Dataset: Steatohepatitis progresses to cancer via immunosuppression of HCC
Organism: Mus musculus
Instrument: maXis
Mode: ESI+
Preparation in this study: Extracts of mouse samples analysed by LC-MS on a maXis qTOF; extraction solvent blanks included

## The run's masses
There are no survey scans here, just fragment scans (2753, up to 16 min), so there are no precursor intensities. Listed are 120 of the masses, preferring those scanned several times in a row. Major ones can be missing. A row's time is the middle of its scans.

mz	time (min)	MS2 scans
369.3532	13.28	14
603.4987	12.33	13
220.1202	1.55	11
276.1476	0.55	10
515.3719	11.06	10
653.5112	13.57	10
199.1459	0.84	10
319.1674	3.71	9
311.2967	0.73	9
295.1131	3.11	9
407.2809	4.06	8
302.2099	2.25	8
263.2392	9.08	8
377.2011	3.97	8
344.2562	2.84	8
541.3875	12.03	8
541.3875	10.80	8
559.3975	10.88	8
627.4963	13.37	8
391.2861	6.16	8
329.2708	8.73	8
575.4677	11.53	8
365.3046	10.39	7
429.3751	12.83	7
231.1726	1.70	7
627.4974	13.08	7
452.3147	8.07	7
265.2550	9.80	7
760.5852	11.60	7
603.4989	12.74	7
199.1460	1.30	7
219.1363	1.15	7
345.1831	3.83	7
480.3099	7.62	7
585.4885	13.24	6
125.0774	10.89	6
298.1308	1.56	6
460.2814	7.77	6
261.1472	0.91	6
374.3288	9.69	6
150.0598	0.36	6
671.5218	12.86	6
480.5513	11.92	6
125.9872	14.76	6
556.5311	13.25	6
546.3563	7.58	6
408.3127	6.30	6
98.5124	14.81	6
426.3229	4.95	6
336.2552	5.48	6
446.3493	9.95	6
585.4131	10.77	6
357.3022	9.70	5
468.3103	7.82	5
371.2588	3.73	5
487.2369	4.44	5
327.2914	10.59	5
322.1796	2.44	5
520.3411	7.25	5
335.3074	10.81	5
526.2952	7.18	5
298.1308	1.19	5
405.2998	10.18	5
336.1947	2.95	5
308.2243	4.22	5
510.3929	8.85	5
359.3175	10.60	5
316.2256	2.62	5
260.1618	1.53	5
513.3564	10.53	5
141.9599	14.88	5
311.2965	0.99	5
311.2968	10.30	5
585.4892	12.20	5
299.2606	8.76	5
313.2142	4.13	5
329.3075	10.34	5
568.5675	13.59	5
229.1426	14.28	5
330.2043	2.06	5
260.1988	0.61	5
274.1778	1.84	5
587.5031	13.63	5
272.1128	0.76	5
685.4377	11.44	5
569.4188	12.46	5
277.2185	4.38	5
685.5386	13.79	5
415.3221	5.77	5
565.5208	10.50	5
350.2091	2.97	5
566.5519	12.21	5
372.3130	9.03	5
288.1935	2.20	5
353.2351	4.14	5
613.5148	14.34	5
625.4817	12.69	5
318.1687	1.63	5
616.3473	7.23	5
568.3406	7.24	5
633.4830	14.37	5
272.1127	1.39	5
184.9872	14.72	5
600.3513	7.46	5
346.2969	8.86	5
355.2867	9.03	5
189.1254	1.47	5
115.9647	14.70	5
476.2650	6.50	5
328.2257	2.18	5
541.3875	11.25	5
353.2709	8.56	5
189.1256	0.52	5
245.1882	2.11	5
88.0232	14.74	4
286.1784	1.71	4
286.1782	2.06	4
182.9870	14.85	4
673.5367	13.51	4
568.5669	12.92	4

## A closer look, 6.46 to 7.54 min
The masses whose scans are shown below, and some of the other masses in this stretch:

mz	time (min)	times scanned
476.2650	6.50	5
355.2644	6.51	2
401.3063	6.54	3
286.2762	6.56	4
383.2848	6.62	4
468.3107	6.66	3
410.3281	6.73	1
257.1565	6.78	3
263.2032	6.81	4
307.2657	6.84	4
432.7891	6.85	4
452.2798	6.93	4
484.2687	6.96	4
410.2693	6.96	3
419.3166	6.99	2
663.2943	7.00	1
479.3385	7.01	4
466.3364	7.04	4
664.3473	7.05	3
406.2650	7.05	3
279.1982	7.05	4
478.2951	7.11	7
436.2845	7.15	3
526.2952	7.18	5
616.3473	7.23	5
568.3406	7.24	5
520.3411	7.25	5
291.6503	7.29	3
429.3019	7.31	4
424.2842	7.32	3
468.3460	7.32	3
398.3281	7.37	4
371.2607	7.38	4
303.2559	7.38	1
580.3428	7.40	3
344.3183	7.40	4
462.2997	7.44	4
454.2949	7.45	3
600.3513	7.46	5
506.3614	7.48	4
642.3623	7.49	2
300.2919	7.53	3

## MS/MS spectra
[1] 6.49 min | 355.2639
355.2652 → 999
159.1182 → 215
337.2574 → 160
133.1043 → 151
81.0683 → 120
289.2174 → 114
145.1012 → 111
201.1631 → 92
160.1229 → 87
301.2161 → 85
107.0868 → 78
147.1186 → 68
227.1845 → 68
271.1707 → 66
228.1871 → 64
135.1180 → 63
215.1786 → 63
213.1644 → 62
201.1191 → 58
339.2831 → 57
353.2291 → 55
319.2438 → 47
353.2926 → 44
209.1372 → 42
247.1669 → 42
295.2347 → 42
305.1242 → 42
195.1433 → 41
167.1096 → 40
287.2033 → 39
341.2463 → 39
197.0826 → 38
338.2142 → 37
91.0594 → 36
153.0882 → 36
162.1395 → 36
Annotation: Composition C24H35O2+; not identified further.
Fragment ions:
107.0868: C8H11+
135.1180: C10H15+
145.1012: C11H13+
147.1186: C11H15+
159.1182: C12H15+
201.1631: C15H21+
213.1644: C16H21+
215.1786: C16H23+
271.1707: C18H23O2+ loss of C6H12
287.2033: C19H27O2+ loss of C5H8
289.2174: C19H29O2+ loss of C5H6
301.2161: C20H29O2+ loss of C4H6
319.2438: C24H31+ loss of 2 H2O
337.2574: C24H33O+ loss of H2O
341.2463: C23H33O2+ loss of CH2
355.2652: C24H35O2+ precursor

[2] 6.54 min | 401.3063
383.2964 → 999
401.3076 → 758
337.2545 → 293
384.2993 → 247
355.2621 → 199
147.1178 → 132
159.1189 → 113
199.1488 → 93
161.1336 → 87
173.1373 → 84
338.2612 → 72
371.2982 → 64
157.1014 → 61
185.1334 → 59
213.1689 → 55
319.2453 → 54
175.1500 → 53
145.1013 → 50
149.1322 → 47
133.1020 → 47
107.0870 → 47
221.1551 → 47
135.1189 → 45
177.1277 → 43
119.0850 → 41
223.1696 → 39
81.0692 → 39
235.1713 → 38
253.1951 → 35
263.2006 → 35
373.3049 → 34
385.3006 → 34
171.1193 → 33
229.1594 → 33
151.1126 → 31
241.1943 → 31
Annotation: Composition C26H41O3+; not identified further. Likely class: Steroids and steroid derivatives.
Fragment ions:
107.0870: C8H11+
119.0850: C9H11+
133.1020: C10H13+
135.1189: C10H15+
145.1013: C11H13+
147.1178: C11H15+
149.1322: C11H17+
157.1014: C12H13+
159.1189: C12H15+
161.1336: C12H17+
175.1500: C13H19+
177.1277: C12H17O+
185.1334: C14H17+
199.1488: C15H19+
221.1551: C14H21O2+
319.2453: C24H31+
337.2545: C24H33O+
355.2621: C24H35O2+ loss of C2H6O
371.2982: C25H39O2+ loss of CH2O
383.2964: C26H39O2+ loss of H2O
401.3076: C26H41O3+ precursor

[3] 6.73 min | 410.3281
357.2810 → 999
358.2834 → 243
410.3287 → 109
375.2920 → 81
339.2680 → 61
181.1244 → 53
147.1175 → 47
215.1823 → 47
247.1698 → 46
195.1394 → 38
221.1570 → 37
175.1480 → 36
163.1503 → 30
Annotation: [M+NH4]+ of C24H40O4. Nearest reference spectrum Deoxycholic acid, CC(CCC(=O)O)C1CCC2C3CCC4CC(O)CCC4(C)C3CC(O)C12C; the fit is partial, so an isomer is as likely. Ambiguous: ChenoDeoxyCholic acid (CC(CCC(=O)O)C1CCC2C3C(O)CC4CC(O)CCC4(C)C3CCC12C) fits too.
Fragment ions:
147.1175: C11H15+
163.1503: C12H19+
175.1480: C13H19+
181.1244: C11H17O2+
195.1394: C12H19O2+
215.1823: C16H23+
221.1570: C14H21O2+
339.2680: C24H35O+
357.2810: C24H37O2+ loss of 2 H2O + NH3
375.2920: C24H39O3+ loss of H2O + NH3
410.3287: C24H44NO4+ precursor

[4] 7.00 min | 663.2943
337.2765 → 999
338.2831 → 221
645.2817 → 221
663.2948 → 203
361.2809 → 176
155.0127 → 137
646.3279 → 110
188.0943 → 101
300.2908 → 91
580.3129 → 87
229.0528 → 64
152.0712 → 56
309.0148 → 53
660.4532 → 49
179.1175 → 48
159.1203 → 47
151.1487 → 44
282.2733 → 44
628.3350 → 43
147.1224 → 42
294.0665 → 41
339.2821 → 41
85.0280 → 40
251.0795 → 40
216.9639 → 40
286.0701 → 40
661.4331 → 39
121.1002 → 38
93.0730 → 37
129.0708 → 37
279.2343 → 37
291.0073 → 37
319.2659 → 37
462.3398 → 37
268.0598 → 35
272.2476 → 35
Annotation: C37H44FN2O6S+ fits the precursor's mass; [M+H]+ of C37H43FN2O6S. Structure not assigned.
Fragment ions:
85.0280: C4H5O2+
147.1224: C8H19S+
151.1487: C11H19+
179.1175: C10H15N2O+
188.0943: C8H14NO4+
645.2817: C37H42FN2O5S+ loss of H2O
663.2948: C37H44FN2O6S+ precursor

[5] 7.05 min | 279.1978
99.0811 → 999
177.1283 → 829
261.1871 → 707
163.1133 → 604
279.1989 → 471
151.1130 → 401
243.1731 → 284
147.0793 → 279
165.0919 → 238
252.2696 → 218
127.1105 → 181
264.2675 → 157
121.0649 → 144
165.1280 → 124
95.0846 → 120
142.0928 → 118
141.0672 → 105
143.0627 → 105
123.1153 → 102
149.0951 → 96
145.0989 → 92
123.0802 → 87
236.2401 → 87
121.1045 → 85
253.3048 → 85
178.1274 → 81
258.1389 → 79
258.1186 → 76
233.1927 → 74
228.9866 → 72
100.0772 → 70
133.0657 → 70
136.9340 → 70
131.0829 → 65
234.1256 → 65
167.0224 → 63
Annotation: Composition C17H27O3+; not identified further.
Fragment ions:
95.0846: C7H11+
99.0811: C6H11O+
121.0649: C8H9O+
123.0802: C8H11O+
133.0657: C9H9O+
151.1130: C10H15O+
163.1133: C11H15O+
165.0919: C10H13O2+
165.1280: C11H17O+
177.1283: C12H17O+
233.1927: C16H25O+ loss of CH2O2
261.1871: C17H25O2+ loss of H2O
279.1989: C17H27O3+ precursor

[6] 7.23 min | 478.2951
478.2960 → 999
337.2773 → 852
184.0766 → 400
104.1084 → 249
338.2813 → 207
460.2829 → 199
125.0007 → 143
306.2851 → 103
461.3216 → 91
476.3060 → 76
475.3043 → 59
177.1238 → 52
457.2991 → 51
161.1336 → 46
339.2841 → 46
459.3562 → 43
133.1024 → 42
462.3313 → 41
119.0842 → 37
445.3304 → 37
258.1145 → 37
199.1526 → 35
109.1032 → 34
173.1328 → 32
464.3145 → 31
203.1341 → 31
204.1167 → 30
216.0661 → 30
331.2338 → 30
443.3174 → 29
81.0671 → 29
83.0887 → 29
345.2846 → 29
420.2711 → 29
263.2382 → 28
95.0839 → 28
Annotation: Composition C23H45NO7P+; not identified further.
Fragment ions:
104.1084: C5H14NO+
125.0007: C2H6O4P+
133.1024: C10H13+
161.1336: C12H17+
184.0766: C12H10NO+
258.1145: C15H16NO3+
337.2773: C21H37O3+
460.2829: C23H43NO6P+ loss of H2O
478.2960: C23H45NO7P+ precursor

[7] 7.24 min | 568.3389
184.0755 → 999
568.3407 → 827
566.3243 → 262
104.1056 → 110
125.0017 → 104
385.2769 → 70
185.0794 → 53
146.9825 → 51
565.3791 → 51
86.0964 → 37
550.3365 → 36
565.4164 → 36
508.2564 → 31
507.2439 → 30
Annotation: Composition C30H51NO7P+; not identified further.
Fragment ions:
125.0017: C2H6O4P+
568.3407: C30H51NO7P+ precursor

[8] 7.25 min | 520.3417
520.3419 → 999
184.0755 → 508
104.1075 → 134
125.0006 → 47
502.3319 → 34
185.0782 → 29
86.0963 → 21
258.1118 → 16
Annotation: Level 3: LPC 18:2 | C26H50NO7P | [M+H]+.
Fragment ions:
86.0963: C5H12N+
104.1075: C5H14NO+
125.0006: C2H6O4P+
502.3319: C26H49NO6P+ loss of H2O
520.3419: C26H51NO7P+ precursor

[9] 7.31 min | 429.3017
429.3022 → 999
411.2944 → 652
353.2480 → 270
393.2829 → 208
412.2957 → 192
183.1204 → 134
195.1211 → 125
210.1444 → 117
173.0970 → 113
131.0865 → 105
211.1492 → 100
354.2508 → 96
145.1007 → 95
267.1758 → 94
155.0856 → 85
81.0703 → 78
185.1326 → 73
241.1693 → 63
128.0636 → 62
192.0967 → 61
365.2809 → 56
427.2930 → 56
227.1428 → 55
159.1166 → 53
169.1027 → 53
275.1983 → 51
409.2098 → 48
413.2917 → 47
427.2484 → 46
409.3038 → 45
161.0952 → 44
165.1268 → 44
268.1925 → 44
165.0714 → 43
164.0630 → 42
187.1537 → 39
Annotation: Composition C27H41O4+; not identified further.
Fragment ions:
81.0703: C6H9+
131.0865: C10H11+
145.1007: C11H13+
155.0856: C12H11+
159.1166: C12H15+
165.0714: C13H9+
165.1268: C11H17O+
169.1027: C13H13+
173.0970: C12H13O+
185.1326: C14H17+
211.1492: C16H19+
227.1428: C16H19O+
267.1758: C19H23O+
353.2480: C24H33O2+ loss of C3H8O2
393.2829: C27H37O2+ loss of 2 H2O
411.2944: C27H39O3+ loss of H2O
429.3022: C27H41O4+ precursor

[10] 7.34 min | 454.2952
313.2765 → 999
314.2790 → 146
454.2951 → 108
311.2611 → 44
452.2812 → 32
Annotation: LPE 16:0, C21H44NO7P, [M+H]+; lysophosphatidylethanolamine by its class-specific fragments.
Fragment ions:
311.2611: C19H35O3+
313.2765: C19H37O3+
454.2951: C21H45NO7P+ precursor

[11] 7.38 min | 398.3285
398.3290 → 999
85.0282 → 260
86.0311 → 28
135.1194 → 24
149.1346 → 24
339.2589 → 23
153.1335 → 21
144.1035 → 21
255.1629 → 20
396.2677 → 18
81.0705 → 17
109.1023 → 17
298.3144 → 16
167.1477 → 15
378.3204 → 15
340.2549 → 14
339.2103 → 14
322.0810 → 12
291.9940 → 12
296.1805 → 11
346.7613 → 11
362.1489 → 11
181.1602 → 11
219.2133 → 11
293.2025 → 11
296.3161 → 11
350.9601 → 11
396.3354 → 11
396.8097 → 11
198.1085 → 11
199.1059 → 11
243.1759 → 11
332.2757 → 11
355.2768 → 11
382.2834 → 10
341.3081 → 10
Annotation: [M+H]+ of CAR 16:1, C23H43NO4 (rule-based lipid annotation).
Fragment ions:
81.0705: C6H9+
85.0282: C4H5O2+
109.1023: C8H13+
144.1035: C7H14NO2+
149.1346: C11H17+
181.1602: C12H21O+
219.2133: C16H27+
255.1629: C14H23O4+
298.3144: C19H40NO+
398.3290: C23H44NO4+ precursor

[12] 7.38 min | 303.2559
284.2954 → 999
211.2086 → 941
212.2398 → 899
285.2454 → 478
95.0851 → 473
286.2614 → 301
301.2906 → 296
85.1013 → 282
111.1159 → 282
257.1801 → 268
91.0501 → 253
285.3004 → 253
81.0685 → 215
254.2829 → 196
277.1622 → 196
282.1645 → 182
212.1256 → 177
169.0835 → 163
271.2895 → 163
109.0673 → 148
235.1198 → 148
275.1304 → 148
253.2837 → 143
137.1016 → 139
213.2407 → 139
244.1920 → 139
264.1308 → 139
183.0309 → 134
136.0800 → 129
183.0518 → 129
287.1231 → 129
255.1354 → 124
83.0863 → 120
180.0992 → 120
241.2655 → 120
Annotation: Tentative composition C17H35O4+. Much of the strong signal is not assigned to this ion.

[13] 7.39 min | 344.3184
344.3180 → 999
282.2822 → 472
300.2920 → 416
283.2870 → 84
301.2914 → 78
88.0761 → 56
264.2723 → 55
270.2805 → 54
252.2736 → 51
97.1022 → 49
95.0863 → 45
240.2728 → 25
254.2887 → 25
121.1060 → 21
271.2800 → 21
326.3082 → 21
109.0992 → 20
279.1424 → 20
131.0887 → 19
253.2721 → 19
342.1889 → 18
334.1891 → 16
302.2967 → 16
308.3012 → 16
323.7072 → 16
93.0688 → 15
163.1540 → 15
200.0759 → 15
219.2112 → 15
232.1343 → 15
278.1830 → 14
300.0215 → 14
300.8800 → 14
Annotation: C20H42NO3+; most likely C20H41NO3 as [M+H]+. No structure assigned.
Fragment ions:
88.0761: C4H10NO+
95.0863: C7H11+
97.1022: C7H13+
264.2723: C18H34N+
270.2805: C17H36NO+ loss of C3H6O2
282.2822: C18H36NO+ loss of C2H6O2
300.2920: C18H38NO2+ loss of C2H4O
326.3082: C20H40NO2+ loss of H2O
344.3180: C20H42NO3+ precursor
Ranked candidates for C20H41NO3 [M+H]+:
4-(hydroxymethyl)-2-methyl-6-tetradecyl-1,3-oxazinan-5-ol, CCCCCCCCCCCCCCC1OC(C)NC(CO)C1O, p=0.10
something else, p=0.90

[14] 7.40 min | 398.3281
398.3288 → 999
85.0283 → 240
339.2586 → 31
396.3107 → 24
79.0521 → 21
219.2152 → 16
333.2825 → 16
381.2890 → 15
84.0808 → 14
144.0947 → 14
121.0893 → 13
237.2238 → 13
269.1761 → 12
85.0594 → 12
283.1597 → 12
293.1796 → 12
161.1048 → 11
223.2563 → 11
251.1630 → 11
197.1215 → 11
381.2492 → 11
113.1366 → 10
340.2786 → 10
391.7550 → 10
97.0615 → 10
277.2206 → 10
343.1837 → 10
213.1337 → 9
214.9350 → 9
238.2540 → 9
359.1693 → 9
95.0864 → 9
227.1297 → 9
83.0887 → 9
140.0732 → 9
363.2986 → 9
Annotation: Composition C23H44NO4+; not identified further.
Fragment ions:
84.0808: C5H10N+
85.0283: C4H5O2+
237.2238: C16H29O+
269.1761: C15H25O4+
333.2825: C22H37O2+
339.2586: C20H35O4+ loss of C3H9N
398.3288: C23H44NO4+ precursor

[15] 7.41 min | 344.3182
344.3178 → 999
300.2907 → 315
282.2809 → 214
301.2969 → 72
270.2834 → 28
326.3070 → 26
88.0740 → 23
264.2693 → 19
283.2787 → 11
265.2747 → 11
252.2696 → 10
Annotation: C20H42NO3+; most likely C20H41NO3 as [M+H]+. No structure assigned.
Fragment ions:
264.2693: C18H34N+
270.2834: C17H36NO+ loss of C3H6O2
282.2809: C18H36NO+ loss of C2H6O2
300.2907: C18H38NO2+ loss of C2H4O
326.3070: C20H40NO2+ loss of H2O
344.3178: C20H42NO3+ precursor
Ranked candidates for C20H41NO3 [M+H]+:
4-(hydroxymethyl)-2-methyl-6-tetradecyl-1,3-oxazinan-5-ol, CCCCCCCCCCCCCCC1OC(C)NC(CO)C1O, p=0.10
something else, p=0.90

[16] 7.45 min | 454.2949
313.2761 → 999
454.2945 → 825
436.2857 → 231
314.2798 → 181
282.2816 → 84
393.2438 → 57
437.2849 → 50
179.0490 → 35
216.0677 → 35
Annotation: LPE 16:0, C21H44NO7P, [M+H]+; lysophosphatidylethanolamine by its class-specific fragments.
Fragment ions:
282.2816: C18H36NO+
313.2761: C19H37O3+
393.2438: C19H38O6P+ loss of C2H7NO
436.2857: C21H43NO6P+ loss of H2O
454.2945: C21H45NO7P+ precursor

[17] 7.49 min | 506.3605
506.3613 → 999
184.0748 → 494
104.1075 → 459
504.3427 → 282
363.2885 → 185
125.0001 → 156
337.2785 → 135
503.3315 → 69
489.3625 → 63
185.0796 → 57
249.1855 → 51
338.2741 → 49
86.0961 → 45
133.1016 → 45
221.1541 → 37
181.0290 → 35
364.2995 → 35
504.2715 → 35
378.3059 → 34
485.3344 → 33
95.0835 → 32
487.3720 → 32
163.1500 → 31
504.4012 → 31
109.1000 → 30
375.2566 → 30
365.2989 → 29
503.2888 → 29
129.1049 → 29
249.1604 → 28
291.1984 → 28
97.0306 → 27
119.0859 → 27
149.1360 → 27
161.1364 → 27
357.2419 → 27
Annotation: Likely the lipid LPC O-18:2 (C26H52NO6P, [M+H]+).
Fragment ions:
86.0961: C5H12N+
97.0306: C5H5O2+
104.1075: C5H14NO+
119.0859: C9H11+
125.0001: C2H6O4P+
133.1016: C10H13+
163.1500: C12H19+
184.0748: C5H15NO4P+
221.1541: C14H21O2+
249.1604: C12H26O3P+
249.1855: C16H25O2+
357.2419: C16H38O6P+
363.2885: C23H39O3+
364.2995: C19H43NO3P+
506.3613: C26H53NO6P+ precursor

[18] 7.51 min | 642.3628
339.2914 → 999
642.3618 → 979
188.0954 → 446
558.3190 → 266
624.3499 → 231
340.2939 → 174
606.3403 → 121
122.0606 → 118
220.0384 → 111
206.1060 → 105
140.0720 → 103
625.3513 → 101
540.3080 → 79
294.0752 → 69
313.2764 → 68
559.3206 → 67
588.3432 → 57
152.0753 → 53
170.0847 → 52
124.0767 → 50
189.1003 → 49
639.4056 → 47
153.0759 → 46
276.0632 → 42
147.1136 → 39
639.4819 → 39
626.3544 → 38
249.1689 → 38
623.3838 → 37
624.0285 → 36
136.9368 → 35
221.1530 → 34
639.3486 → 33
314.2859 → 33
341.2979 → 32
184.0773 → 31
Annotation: Ion C36H45FN7O3+; neutral C36H44FN7O3, RDBE 18; structure open.
Fragment ions:
170.0847: C6H9FN5+
606.3403: C36H41FN7O+ loss of 2 H2O
624.3499: C36H43FN7O2+ loss of H2O
642.3618: C36H45FN7O3+ precursor

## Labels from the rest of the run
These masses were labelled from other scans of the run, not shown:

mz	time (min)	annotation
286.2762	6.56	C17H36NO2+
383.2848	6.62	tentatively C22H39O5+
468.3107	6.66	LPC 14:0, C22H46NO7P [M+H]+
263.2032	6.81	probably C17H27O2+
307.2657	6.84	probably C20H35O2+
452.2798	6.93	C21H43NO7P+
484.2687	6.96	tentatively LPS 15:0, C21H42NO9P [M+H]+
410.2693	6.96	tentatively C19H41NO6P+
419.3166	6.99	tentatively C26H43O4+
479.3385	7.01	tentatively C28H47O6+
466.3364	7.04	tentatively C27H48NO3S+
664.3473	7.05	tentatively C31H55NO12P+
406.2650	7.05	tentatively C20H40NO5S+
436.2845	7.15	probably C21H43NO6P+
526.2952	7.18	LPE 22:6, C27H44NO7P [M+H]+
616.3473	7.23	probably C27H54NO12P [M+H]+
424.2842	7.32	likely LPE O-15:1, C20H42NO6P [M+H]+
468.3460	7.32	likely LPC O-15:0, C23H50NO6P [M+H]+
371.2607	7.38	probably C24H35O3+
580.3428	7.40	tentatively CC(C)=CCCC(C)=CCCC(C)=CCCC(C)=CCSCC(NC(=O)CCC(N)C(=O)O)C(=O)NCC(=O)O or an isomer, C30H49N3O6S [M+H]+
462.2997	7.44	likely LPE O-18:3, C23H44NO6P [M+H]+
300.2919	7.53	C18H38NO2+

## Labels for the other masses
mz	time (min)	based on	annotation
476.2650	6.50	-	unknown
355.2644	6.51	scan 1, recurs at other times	C24H35O2+ (perhaps background, or a peak's tail)
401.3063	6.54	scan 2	C26H41O3+
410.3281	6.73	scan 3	tentatively Deoxycholic acid or an isomer, C24H40O4 [M+NH4]+
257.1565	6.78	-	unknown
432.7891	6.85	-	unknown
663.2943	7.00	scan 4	probably C37H43FN2O6S [M+H]+
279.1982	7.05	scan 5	C17H27O3+
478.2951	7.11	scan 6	C23H45NO7P+
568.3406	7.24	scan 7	C30H51NO7P+
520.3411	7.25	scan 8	LPC 18:2, C26H50NO7P [M+H]+
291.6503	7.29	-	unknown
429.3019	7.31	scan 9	C27H41O4+
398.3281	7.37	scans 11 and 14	CAR 16:1, C23H43NO4 [M+H]+
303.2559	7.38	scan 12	tentatively C17H35O4+ (the spectrum may be mixed)
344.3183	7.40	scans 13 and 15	probably C20H41NO3 [M+H]+
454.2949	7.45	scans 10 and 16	LPE 16:0, C21H44NO7P [M+H]+
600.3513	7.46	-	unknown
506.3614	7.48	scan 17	likely LPC O-18:2, C26H52NO6P [M+H]+
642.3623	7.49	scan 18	C36H45FN7O3+